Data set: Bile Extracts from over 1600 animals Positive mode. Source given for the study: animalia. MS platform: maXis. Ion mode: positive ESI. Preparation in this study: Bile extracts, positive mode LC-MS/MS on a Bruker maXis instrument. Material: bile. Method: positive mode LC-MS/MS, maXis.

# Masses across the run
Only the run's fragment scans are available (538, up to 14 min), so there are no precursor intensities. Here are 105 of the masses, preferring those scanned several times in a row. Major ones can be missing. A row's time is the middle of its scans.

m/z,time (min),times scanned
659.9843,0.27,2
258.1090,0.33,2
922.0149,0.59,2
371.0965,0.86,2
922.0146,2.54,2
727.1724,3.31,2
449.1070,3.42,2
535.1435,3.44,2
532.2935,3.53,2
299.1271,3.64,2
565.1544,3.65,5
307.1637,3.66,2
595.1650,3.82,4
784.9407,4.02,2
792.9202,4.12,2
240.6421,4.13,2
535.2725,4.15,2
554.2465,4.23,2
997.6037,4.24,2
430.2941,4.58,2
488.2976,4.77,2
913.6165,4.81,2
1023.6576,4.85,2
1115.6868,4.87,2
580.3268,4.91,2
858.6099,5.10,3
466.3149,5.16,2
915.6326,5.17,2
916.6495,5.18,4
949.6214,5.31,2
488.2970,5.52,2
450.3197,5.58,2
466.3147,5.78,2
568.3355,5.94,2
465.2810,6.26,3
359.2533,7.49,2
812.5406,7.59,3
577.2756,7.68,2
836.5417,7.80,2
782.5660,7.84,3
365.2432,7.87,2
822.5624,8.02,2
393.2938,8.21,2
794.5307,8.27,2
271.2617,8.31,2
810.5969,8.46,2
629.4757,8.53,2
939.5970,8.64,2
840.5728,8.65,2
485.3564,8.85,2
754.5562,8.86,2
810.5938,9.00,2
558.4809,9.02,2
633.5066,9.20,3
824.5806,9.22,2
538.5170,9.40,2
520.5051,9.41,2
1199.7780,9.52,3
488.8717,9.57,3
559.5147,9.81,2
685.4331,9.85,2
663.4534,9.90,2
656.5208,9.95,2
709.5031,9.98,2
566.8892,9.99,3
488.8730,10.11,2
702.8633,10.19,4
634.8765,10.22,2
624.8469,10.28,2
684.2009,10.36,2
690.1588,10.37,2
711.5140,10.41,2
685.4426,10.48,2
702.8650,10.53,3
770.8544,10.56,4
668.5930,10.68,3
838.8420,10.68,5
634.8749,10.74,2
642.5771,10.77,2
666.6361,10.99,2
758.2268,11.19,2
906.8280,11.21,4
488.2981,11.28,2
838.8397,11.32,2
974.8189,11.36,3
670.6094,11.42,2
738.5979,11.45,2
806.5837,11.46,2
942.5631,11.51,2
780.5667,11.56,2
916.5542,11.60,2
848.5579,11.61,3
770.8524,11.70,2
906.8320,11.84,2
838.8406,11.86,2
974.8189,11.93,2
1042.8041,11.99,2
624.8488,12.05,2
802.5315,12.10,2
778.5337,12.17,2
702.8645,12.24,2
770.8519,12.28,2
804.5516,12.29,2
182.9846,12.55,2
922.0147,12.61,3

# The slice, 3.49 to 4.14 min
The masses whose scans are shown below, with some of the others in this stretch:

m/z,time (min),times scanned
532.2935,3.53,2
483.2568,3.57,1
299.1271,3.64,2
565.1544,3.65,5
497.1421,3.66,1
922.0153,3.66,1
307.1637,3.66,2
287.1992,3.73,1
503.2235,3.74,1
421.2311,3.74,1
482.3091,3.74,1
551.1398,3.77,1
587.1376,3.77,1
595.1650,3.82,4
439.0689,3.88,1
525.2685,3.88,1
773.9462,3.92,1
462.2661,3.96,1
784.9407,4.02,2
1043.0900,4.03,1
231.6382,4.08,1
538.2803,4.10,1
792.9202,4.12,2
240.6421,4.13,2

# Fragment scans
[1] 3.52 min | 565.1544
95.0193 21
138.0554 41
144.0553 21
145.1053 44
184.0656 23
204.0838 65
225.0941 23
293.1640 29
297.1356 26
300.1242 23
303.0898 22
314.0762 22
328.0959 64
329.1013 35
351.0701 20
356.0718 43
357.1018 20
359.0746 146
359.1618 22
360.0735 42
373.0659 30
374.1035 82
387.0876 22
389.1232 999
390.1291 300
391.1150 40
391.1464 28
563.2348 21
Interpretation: Ion C26H29O14+, likely [M+H]+ of C26H28O14; structure open. (p = 0.90). Class: Flavonoids.
Fragment ions: m/z 359.0746 C18H15O8+ | m/z 389.1232 C20H21O8+ (loss of C6H8O6)

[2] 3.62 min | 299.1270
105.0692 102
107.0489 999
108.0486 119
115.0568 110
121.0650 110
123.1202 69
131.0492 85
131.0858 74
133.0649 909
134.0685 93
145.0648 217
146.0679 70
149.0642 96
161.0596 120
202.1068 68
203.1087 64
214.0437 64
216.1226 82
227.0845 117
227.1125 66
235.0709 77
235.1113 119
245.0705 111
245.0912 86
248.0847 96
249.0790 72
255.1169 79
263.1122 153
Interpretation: C18H18O4, [M+H]+: Enterolactone or an isomer (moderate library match). O=C1OCC(Cc2cccc(O)c2)C1Cc1cccc(O)c1.
Fragment ions: m/z 105.0692 C8H9+ (loss of C10H10O4) | m/z 107.0489 C7H7O+ (loss of C11H12O3) | m/z 121.0650 C8H9O+ (loss of C10H10O3) | m/z 131.0492 C9H7O+ (loss of C9H12O3) | m/z 133.0649 C9H9O+ (loss of C9H10O3) | m/z 145.0648 C10H9O+ (loss of C8H10O3) | m/z 161.0596 C10H9O2+ (loss of C8H10O2) | m/z 235.1113 C17H15O+ (loss of CH2O2 + H2O)

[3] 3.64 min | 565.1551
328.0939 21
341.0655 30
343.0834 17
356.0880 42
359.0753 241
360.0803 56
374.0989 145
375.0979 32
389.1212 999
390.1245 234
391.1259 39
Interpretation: Ion C26H29O14+, likely [M+H]+ of C26H28O14; structure open. (p = 0.96).
Fragment ions: m/z 359.0753 C18H15O8+ | m/z 374.0989 C19H18O8+• | m/z 389.1212 C20H21O8+ (loss of C6H8O6)

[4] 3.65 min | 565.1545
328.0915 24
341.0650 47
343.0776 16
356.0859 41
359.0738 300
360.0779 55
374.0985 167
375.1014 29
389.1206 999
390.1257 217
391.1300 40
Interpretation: Ion C26H29O14+, likely [M+H]+ of C26H28O14; structure open. (p = 0.96).
Fragment ions: m/z 341.0650 C18H13O7+ | m/z 359.0738 C18H15O8+ | m/z 374.0985 C19H18O8+• | m/z 389.1206 C20H21O8+ (loss of C6H8O6)

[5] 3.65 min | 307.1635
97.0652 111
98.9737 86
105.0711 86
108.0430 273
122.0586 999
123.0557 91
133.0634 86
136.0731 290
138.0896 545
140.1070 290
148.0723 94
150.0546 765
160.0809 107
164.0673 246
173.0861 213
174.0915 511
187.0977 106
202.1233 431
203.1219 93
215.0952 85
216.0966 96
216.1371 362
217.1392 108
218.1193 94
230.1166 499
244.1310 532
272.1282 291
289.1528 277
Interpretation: Ion C16H23N2O4+, likely [M+H]+ of C16H22N2O4; structure open. (p = 0.87).
Fragment ions: m/z 97.0652 C6H9O+ | m/z 108.0430 C6H6NO+ (loss of C10H17NO3) | m/z 122.0586 C7H8NO+ (loss of C9H15NO3) | m/z 123.0557 C6H7N2O+ (loss of C10H16O3) | m/z 133.0634 C9H9O+ (loss of C7H14N2O3) | m/z 140.1070 C8H14NO+ (loss of C8H9NO3) | m/z 150.0546 C8H8NO2+ (loss of C8H15NO2) | m/z 174.0915 C11H12NO+ (loss of C5H11NO3) | m/z 187.0977 C12H13NO+• | m/z 202.1233 C13H16NO+ (loss of C3H7NO3) | m/z 216.1371 C14H18NO+ (loss of C2H5NO3) | m/z 230.1166 C14H16NO2+ (loss of C2H7NO2) | m/z 244.1310 C15H18NO2+ (loss of CH5NO2) | m/z 272.1282 C16H18NO3+ (loss of H2O + NH3) | m/z 289.1528 C16H21N2O3+ (loss of H2O)

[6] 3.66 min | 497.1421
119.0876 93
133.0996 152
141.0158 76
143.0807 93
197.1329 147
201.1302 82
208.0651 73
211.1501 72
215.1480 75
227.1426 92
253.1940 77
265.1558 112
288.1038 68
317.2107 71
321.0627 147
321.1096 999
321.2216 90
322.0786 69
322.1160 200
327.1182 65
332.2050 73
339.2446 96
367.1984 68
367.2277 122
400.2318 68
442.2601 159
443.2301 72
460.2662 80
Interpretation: Ion formula probably C24H26NaO10+. This ion alone may not settle the call. (p = 0.56).
Fragment ions: m/z 141.0158 C4H6NaO4+ | m/z 197.1329 C15H17+ | m/z 227.1426 C16H19O+ | m/z 265.1558 C17H22NaO+ | m/z 321.1096 C18H18NaO4+ (loss of C6H8O6) | m/z 322.1160 C18H19NaO4+• | m/z 327.1182 C17H20NaO5+ (loss of C7H6O5)

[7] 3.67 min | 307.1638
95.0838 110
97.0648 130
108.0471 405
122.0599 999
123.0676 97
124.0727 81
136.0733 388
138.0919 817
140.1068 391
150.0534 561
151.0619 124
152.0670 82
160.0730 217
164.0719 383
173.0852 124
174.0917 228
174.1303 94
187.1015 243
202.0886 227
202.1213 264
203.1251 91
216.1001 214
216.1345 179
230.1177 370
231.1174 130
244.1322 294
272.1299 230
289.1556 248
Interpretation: Ion formula C16H23N2O4+; adduct and structure open. (p = 0.96).
Fragment ions: m/z 97.0648 C6H9O+ | m/z 122.0599 C7H8NO+ (loss of C9H15NO3) | m/z 138.0919 C8H12NO+ (loss of C8H11NO3) | m/z 140.1068 C8H14NO+ (loss of C8H9NO3) | m/z 151.0619 C8H9NO2+• | m/z 174.0917 C11H12NO+ (loss of C5H11NO3) | m/z 202.1213 C13H16NO+ (loss of C3H7NO3) | m/z 216.1001 C13H14NO2+ (loss of C3H9NO2) | m/z 230.1177 C14H16NO2+ (loss of C2H7NO2) | m/z 244.1322 C15H18NO2+ (loss of CH5NO2) | m/z 289.1556 C16H21N2O3+ (loss of H2O)

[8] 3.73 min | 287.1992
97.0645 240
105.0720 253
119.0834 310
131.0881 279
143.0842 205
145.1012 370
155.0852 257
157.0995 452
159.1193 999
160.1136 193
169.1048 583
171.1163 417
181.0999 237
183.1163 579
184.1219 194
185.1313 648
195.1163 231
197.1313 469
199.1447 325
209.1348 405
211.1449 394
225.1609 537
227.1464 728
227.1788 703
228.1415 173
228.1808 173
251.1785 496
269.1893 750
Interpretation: Ion formula C19H27O2+; adduct and structure open. Some main peaks are unassigned, so the spectrum may be mixed.

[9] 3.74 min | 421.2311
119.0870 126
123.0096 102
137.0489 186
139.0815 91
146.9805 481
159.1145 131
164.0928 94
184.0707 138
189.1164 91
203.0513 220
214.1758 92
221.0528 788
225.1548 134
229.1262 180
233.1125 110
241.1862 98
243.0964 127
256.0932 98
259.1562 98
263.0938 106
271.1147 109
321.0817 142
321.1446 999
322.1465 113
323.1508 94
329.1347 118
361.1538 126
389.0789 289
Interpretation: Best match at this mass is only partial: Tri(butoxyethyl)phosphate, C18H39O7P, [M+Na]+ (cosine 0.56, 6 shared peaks). Formula: undetermined.

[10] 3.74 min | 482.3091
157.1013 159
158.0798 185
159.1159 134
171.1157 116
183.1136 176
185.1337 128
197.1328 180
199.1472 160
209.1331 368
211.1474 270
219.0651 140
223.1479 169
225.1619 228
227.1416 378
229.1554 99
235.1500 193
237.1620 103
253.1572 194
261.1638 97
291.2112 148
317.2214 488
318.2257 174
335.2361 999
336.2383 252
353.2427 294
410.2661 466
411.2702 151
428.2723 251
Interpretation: Ion C26H44NO7+, likely [M+H]+ of C26H43NO7; structure open. (p = 0.97).
Fragment ions: m/z 157.1013 C12H13+ | m/z 158.0798 C7H12NO3+ | m/z 159.1159 C12H15+ | m/z 171.1157 C13H15+ | m/z 197.1328 C15H17+ | m/z 199.1472 C15H19+ | m/z 209.1331 C16H17+ | m/z 211.1474 C16H19+ | m/z 219.0651 C12H11O4+ | m/z 223.1479 C17H19+ | m/z 225.1619 C17H21+ | m/z 227.1416 C16H19O+ | m/z 237.1620 C18H21+ | m/z 253.1572 C18H21O+ | m/z 261.1638 C20H21+ | m/z 335.2361 C24H31O+ | m/z 410.2661 C26H36NO3+
Candidates for C26H43NO7 [M+H]+, with the chance of each: 6% CC(CCC(=O)NCC(=O)O)C1CCC2C3C(O)CC4C(O)C(O)CCC4(C)C3CC(O)C12C | 5% CC(CCC(=O)NCC(=O)O)C1CCC2C3C(O)C(O)C4CC(O)CCC4(C)C3CC(O)C12C (in silico) | 3% CC(CCC(=O)NCC(=O)O)C1CCC2C3C(O)CC4CC(O)CC(O)C4(C)C3CC(O)C12C (in silico) | 86% other

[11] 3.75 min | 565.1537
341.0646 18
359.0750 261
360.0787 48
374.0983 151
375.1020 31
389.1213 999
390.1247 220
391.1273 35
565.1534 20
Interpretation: Ion C26H29O14+, likely [M+H]+ of C26H28O14; structure open. (p = 0.96). Class: Flavonoids.
Fragment ions: m/z 359.0750 C18H15O8+ | m/z 374.0983 C19H18O8+• | m/z 389.1213 C20H21O8+ (loss of C6H8O6) | m/z 565.1534 C26H29O14+ (precursor)

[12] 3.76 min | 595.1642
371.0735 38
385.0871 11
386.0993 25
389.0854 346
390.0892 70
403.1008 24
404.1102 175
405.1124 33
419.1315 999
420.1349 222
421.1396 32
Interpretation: Ion formula C27H31O15+; adduct and structure open. (p = 0.99).
Fragment ions: m/z 389.0854 C19H17O9+ | m/z 404.1102 C20H20O9+• | m/z 419.1315 C21H23O9+ (loss of C6H8O6)

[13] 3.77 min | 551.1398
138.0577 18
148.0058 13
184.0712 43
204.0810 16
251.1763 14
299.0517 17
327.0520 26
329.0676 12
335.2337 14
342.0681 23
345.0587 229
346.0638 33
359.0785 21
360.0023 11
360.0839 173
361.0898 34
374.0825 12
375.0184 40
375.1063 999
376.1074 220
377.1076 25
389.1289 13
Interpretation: Ion C25H27O14+, likely [M+H]+ of C25H26O14; structure open. (p = 0.98).
Fragment ions: m/z 345.0587 C17H13O8+ | m/z 360.0839 C18H16O8+• | m/z 375.0184 C13H11O13+ (loss of C12H16O) | m/z 375.1063 C19H19O8+ (loss of C6H8O6)

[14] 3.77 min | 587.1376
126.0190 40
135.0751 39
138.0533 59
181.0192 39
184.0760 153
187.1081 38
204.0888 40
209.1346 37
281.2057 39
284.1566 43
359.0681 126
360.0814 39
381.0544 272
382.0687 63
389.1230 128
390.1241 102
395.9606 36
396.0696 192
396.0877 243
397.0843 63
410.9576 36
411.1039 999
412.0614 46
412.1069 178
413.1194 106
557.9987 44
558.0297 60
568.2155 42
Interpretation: Ion C26H28NaO14+, likely [M+Na]+ of C26H28O14; structure open. (p = 0.87). Class: Flavonoids. This ion alone may not settle the call.
Fragment ions: m/z 381.0544 C18H14NaO8+ | m/z 389.1230 C20H21O8+ (loss of C6H7NaO6) | m/z 396.0696 C17H16O11+• | m/z 411.1039 C20H20NaO8+ (loss of C6H8O6)

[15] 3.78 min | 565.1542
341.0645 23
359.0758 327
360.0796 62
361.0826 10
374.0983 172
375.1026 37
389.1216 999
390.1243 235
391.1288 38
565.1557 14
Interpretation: Ion C26H29O14+, likely [M+H]+ of C26H28O14; structure open. (p = 0.96).
Fragment ions: m/z 359.0758 C18H15O8+ | m/z 374.0983 C19H18O8+• | m/z 389.1216 C20H21O8+ (loss of C6H8O6) | m/z 565.1557 C26H29O14+ (precursor)

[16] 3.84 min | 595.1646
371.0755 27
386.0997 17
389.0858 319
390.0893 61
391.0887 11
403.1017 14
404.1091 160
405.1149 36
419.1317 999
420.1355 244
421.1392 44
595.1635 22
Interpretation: Ion formula C27H31O15+; adduct and structure open. (p = 0.99). Class: Flavonoids.
Fragment ions: m/z 389.0858 C19H17O9+ | m/z 404.1091 C20H20O9+• | m/z 419.1317 C21H23O9+ (loss of C6H8O6) | m/z 595.1635 C27H31O15+ (precursor)

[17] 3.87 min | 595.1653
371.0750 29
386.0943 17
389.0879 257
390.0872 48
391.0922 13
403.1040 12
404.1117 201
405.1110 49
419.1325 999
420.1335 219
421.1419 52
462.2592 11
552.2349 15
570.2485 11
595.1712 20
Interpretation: Ion formula C27H31O15+; adduct and structure open. (p = 0.99).
Fragment ions: m/z 389.0879 C19H17O9+ | m/z 404.1117 C20H20O9+• | m/z 419.1325 C21H23O9+ (loss of C6H8O6) | m/z 595.1712 C27H31O15+ (precursor)

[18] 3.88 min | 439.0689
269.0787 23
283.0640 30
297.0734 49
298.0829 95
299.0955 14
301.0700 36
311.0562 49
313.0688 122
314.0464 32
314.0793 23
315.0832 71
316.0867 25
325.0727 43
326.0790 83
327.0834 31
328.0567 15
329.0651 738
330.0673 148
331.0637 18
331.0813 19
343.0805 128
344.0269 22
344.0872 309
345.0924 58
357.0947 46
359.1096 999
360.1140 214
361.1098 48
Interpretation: Ion C19H19O10S+, likely [M+H]+ of C19H18O10S; structure open. (p = 0.92).
Fragment ions: m/z 297.0734 C17H13O5+ (loss of C2H6O5S) | m/z 313.0688 C17H13O6+ (loss of C2H6O4S) | m/z 325.0727 C15H17O6S+ (loss of C4H2O4) | m/z 329.0651 C17H13O7+ (loss of C2H6O3S) | m/z 343.0805 C18H15O7+ (loss of CH4O3S) | m/z 344.0872 C18H16O7+• | m/z 357.0947 C19H17O7+ (loss of H2O3S) | m/z 359.1096 C19H19O7+ (loss of SO3)

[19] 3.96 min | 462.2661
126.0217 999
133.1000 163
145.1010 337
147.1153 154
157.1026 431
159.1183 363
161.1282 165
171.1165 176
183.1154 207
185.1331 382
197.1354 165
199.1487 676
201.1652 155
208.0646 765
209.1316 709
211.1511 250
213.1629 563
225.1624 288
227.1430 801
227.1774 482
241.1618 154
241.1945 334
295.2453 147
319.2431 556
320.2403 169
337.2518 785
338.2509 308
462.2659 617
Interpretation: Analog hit: Taurodeoxycholic acid | CC(CCC(=O)NCCS(=O)(=O)O)C1CCC2C3CCC4CC(O)CCC4(C)C3CC(O)C12C | [M+H-2H2O]+ | delta -2.0157 | -H2. That gives C26H40NO4S+. The link is tentative.
Fragment ions: m/z 126.0217 C2H8NO3S+ | m/z 133.1000 C10H13+ | m/z 145.1010 C11H13+ | m/z 171.1165 C13H15+ | m/z 183.1154 C14H15+ | m/z 185.1331 C14H17+ | m/z 197.1354 C12H21S+ | m/z 199.1487 C15H19+ | m/z 201.1652 C12H25S+ | m/z 208.0646 C7H14NO4S+ | m/z 209.1316 C16H17+ | m/z 211.1511 C13H23S+ | m/z 213.1629 C16H21+ | m/z 225.1624 C17H21+ | m/z 227.1430 C16H19O+ | m/z 227.1774 C17H23+ | m/z 241.1618 C14H25OS+ | m/z 241.1945 C18H25+ | m/z 320.2403 C20H34NS+ (loss of C6H6O4) | m/z 337.2518 C24H33O+ (loss of C2H7NO3S) | m/z 338.2509 C20H36NOS+ (loss of C6H4O3) | m/z 462.2659 C26H40NO4S+ (precursor)

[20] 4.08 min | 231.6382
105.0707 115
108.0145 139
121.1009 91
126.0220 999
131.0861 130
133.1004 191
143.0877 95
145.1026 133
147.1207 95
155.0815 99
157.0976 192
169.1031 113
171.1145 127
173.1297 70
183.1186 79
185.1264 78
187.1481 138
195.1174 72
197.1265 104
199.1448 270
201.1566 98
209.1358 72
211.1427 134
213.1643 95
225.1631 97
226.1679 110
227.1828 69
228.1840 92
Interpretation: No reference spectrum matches. Formula: undetermined.

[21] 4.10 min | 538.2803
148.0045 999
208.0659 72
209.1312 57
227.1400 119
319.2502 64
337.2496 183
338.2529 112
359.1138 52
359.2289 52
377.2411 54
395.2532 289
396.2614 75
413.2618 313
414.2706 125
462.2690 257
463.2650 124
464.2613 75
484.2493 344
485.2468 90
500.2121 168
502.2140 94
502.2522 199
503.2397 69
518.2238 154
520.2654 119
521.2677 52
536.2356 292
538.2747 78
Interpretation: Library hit: Taurocholic acid; C26H45NO7S; [M+Na]+; CC(CCC(=O)NCCS(=O)(=O)O)C1CCC2C3C(O)CC4CC(O)CCC4(C)C3CC(O)C12C. Alternative with the same formula: CC(CCC(=O)NCCS(=O)(=O)O)C1C(O)CC2C3C(O)CC4CC(O)CCC4(C)C3CCC21C.
Fragment ions: m/z 148.0045 C2H7NNaO3S+ | m/z 209.1312 C16H17+ | m/z 227.1400 C14H20NaO+ | m/z 338.2529 C16H36NO6+ | m/z 414.2706 C24H39NaO4+• | m/z 462.2690 C26H40NO4S+ | m/z 463.2650 C24H40NaO7+ (loss of C2H5NS) | m/z 520.2654 C26H43NNaO6S+ (loss of H2O) | m/z 538.2747 C26H45NNaO7S+ (precursor)

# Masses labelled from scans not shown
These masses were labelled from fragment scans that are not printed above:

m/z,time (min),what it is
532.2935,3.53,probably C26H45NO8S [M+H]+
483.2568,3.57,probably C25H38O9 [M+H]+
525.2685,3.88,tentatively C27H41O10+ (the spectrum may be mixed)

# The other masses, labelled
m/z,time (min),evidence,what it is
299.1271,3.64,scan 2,"tentatively Enterolactone or an isomer, C18H18O4 [M+H]+"
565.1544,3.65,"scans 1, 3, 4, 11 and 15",probably C26H28O14 [M+H]+
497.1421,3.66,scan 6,tentatively C24H26NaO10+
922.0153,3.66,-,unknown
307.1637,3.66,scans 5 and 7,probably C16H22N2O4 [M+H]+
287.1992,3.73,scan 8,probably C19H27O2+ (the spectrum may be mixed)
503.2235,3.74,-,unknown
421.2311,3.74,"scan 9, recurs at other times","unknown (perhaps background, or a peak's tail)"
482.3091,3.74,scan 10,probably C26H43NO7 [M+H]+
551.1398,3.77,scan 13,probably C25H26O14 [M+H]+
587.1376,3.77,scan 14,probably C26H28O14 [M+Na]+
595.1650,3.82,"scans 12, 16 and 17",C27H31O15+
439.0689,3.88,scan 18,probably C19H18O10S [M+H]+
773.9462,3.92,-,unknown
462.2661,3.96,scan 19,C26H40NO4S+
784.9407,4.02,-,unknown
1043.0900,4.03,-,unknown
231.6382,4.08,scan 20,unknown
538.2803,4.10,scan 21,"putatively Taurocholic acid or an isomer, C26H45NO7S [M+Na]+"
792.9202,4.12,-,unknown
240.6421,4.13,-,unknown